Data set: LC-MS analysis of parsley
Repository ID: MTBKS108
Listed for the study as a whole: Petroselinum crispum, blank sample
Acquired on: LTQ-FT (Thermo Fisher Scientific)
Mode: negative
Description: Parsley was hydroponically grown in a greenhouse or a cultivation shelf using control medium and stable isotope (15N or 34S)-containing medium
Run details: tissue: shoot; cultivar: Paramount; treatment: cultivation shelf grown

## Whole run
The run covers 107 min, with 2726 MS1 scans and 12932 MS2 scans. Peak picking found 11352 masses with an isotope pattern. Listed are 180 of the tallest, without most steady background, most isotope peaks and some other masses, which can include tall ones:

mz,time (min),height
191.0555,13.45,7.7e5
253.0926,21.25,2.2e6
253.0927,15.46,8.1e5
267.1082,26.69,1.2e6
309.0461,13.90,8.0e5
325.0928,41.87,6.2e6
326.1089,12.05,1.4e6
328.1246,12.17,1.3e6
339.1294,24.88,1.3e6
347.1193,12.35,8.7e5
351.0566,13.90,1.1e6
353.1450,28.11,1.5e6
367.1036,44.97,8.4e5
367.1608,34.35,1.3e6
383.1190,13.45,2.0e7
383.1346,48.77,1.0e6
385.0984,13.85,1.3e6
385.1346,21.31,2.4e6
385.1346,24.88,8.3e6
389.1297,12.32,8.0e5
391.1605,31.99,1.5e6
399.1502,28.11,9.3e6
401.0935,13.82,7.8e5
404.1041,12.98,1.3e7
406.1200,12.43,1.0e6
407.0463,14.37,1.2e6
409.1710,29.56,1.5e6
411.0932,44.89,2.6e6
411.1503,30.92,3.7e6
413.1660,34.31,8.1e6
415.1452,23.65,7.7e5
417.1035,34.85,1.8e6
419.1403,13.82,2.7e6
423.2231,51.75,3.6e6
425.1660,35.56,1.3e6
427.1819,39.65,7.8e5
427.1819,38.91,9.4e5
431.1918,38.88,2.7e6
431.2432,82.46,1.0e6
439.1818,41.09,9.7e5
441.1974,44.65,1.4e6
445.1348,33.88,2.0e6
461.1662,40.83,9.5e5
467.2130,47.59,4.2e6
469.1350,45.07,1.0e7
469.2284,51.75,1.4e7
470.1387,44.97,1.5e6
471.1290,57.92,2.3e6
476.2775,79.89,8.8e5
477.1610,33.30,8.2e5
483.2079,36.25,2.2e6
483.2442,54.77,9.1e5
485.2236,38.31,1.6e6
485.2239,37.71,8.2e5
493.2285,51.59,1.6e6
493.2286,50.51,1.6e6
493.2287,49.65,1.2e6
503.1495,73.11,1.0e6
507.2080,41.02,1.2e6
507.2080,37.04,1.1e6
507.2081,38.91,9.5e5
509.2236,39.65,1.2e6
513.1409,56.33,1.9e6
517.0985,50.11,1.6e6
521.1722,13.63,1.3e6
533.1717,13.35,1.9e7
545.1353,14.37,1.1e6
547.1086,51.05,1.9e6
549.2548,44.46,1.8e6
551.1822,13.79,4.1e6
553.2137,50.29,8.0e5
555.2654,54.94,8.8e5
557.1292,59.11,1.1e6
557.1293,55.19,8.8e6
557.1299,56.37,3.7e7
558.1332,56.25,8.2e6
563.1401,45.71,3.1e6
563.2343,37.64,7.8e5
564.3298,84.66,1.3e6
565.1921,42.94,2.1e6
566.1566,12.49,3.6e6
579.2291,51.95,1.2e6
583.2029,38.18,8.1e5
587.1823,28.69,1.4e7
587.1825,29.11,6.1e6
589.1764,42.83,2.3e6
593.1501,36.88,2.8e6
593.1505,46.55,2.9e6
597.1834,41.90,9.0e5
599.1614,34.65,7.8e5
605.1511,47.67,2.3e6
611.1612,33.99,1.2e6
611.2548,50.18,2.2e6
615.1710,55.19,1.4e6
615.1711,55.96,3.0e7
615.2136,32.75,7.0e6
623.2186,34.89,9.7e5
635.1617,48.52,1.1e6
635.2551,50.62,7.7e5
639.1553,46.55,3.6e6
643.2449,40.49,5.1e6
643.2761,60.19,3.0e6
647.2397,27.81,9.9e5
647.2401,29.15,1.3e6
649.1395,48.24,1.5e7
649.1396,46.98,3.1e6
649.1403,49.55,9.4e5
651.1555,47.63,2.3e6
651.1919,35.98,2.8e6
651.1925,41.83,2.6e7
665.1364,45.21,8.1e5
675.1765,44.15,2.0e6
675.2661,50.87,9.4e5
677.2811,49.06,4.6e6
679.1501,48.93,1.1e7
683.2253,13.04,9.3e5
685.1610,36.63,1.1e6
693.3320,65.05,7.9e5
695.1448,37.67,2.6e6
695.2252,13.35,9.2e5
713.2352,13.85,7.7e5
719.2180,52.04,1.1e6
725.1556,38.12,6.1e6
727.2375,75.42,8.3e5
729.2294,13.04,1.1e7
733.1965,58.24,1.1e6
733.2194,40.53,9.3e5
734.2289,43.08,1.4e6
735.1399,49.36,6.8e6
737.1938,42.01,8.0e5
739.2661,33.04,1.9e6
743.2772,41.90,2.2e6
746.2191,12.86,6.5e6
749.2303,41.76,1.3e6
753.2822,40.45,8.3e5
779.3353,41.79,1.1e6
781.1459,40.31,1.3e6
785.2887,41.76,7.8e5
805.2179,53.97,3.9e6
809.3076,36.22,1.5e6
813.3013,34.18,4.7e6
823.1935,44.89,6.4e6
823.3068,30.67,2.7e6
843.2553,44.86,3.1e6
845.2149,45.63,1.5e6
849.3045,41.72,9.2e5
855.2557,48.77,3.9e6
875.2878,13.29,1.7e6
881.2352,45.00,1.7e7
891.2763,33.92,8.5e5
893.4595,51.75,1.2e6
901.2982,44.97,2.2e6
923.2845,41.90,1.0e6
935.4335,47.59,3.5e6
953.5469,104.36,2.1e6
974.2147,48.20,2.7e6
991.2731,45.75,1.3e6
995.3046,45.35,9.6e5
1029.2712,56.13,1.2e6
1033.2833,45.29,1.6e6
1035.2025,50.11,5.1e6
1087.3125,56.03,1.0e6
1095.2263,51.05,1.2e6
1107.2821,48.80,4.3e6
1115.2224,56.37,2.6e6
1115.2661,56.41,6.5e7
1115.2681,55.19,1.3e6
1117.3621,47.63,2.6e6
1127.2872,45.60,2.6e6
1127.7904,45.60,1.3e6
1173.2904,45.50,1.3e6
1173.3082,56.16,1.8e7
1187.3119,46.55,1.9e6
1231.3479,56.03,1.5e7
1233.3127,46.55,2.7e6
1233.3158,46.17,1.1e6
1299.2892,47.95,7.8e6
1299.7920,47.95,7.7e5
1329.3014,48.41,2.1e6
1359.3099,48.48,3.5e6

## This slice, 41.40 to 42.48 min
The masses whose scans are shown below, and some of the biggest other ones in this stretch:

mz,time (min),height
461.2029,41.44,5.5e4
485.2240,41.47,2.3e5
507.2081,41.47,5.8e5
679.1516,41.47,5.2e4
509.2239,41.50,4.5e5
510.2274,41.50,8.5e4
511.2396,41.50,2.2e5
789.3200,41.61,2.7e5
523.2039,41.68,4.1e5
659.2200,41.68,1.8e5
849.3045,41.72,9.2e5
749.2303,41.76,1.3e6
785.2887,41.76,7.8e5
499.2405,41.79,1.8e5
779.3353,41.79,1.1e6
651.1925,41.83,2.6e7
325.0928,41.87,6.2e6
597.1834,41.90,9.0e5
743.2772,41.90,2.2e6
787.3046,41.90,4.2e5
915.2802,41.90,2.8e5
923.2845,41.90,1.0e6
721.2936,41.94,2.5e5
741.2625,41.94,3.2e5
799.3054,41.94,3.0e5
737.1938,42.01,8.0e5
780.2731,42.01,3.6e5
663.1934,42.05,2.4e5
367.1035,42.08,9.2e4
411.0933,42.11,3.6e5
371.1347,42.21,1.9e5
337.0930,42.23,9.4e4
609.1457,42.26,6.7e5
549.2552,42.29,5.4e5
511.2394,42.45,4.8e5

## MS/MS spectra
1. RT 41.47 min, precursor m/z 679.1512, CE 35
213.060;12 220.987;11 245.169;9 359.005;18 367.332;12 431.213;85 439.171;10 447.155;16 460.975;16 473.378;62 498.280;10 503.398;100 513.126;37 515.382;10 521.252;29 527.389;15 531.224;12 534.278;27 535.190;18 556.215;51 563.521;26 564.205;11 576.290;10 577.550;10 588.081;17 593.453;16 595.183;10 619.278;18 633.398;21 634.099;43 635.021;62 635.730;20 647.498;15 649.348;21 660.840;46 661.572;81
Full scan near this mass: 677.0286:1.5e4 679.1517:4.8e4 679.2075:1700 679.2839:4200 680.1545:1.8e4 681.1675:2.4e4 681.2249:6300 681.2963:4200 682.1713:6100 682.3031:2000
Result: Tentative composition C30H31O18-. Some main peaks are unassigned, so the spectrum may be mixed.

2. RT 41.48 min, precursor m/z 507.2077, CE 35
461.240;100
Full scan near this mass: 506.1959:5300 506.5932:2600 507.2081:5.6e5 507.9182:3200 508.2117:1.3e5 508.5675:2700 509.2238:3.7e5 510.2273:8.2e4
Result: Tentative composition C22H35O13-. A better scan would help confirm this. Some main peaks are unassigned, so the spectrum may be mixed.

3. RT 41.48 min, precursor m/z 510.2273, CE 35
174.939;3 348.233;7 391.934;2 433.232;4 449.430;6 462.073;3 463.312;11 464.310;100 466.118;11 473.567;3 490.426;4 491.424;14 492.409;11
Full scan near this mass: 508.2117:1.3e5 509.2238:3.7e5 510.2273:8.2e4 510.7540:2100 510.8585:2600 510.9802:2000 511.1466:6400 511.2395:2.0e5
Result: Tentative composition C22H37O13-. What was isolated is the M+1 isotope of that ion.

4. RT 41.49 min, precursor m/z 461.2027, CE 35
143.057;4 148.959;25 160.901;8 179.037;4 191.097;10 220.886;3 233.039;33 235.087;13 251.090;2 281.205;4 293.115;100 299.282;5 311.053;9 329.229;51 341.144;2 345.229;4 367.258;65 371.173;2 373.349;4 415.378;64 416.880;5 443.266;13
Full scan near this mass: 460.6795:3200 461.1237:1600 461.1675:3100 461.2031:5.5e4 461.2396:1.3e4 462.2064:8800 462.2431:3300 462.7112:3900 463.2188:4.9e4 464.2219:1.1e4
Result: Tentative composition C21H33O11-. This ion alone may not settle the call. Some main peaks are unassigned, so the spectrum may be mixed.

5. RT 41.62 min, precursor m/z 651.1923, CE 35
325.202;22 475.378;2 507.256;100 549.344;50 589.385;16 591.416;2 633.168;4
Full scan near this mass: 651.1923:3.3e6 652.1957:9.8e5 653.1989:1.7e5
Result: Tentative composition C30H35O16-. A better scan would help confirm this. Some main peaks are unassigned, so the spectrum may be mixed.

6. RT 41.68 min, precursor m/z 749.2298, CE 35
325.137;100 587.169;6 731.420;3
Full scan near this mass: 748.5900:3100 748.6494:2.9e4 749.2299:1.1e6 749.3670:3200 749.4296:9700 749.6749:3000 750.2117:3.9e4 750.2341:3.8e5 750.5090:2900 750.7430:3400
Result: Tentative formulas, best first: C28H46O21P- 0.10; C46H38O8P- 0.08.

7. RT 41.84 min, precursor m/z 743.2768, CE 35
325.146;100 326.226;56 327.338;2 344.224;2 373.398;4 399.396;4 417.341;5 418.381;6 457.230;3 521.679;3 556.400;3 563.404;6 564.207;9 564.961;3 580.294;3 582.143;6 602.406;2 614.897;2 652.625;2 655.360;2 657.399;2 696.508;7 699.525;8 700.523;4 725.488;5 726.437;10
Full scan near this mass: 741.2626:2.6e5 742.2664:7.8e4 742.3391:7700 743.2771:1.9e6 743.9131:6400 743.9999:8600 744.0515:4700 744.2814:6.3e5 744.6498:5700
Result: Tentative composition C34H47O18-.

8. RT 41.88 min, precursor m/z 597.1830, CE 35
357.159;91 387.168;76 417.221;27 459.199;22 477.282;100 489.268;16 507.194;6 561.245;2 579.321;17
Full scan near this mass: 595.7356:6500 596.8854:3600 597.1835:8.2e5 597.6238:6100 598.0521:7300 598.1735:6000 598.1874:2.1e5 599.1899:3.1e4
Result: Tentative composition C27H33O15-. A better scan would help confirm this.

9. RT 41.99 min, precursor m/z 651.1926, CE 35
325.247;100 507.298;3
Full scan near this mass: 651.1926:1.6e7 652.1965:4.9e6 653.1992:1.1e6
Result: Tentative composition C30H35O16-. A better scan would help confirm this. Some main peaks are unassigned, so the spectrum may be mixed.

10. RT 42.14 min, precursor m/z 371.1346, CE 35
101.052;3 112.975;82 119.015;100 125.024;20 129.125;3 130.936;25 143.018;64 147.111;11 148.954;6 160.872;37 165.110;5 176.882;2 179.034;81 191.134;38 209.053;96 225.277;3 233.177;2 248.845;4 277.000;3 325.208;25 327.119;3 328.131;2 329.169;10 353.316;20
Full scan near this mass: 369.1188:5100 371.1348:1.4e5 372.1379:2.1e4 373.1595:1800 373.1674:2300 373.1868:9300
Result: Tentative composition C17H23O9-. Some main peaks are unassigned, so the spectrum may be mixed.

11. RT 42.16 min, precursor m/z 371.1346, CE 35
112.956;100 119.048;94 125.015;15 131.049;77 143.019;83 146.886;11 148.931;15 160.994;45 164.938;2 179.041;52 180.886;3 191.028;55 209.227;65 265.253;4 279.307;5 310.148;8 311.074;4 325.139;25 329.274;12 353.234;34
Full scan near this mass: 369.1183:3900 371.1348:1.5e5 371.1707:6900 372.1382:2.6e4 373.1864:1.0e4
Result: Tentative composition C17H23O9-. Some main peaks are unassigned, so the spectrum may be mixed.

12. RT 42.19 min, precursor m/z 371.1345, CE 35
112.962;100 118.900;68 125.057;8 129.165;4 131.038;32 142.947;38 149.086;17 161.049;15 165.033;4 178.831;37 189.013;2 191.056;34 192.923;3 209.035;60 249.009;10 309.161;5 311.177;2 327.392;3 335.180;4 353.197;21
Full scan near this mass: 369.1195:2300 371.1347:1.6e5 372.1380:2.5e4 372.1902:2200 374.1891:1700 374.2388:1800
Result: Tentative composition C17H23O9-. Some main peaks are unassigned, so the spectrum may be mixed.

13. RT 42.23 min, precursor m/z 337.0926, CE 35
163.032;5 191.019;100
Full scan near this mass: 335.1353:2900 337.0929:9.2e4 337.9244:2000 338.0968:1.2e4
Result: Tentative composition C16H17O8-.

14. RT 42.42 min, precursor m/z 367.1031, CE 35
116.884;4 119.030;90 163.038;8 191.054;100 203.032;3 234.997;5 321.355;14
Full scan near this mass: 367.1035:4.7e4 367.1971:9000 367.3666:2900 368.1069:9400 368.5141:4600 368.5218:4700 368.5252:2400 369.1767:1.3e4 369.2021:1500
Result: Tentative composition C17H19O9-. This ion alone may not settle the call. Some main peaks are unassigned, so the spectrum may be mixed.

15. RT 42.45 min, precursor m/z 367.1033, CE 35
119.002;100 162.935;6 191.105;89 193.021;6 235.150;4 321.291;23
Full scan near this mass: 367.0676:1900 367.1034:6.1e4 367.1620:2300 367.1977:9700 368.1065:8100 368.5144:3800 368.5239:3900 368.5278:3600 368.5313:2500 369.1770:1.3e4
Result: Tentative composition C17H19O9-. This ion alone may not settle the call. Some main peaks are unassigned, so the spectrum may be mixed.

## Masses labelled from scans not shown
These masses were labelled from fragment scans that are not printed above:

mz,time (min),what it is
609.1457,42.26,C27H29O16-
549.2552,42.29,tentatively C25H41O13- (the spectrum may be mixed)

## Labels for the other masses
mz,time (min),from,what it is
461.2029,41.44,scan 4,tentatively C21H33O11- (the spectrum may be mixed)
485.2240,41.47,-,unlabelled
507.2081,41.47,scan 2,tentatively C22H35O13- (the spectrum may be mixed)
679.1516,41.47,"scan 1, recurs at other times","tentatively C30H31O18- (the spectrum may be mixed) (perhaps background, or a peak's tail)"
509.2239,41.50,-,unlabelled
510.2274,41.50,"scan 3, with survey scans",probably an isotope peak of 509.2239
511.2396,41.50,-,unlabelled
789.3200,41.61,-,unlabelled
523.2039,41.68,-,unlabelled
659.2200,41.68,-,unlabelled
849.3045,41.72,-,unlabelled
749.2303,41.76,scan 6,unlabelled
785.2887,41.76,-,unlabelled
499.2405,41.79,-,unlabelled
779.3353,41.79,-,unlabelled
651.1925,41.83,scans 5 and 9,tentatively C30H35O16- (the spectrum may be mixed)
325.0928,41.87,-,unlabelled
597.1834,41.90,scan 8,tentatively C27H33O15-
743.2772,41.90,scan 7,tentatively C34H47O18-
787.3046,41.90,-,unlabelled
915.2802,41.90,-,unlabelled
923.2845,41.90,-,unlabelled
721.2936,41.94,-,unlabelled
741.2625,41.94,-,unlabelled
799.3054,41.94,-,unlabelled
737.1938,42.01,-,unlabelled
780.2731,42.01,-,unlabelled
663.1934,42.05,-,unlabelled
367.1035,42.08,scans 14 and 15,tentatively C17H19O9- (the spectrum may be mixed)
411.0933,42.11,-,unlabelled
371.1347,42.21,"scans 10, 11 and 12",tentatively C17H23O9- (the spectrum may be mixed)
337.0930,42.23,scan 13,tentatively C16H17O8-
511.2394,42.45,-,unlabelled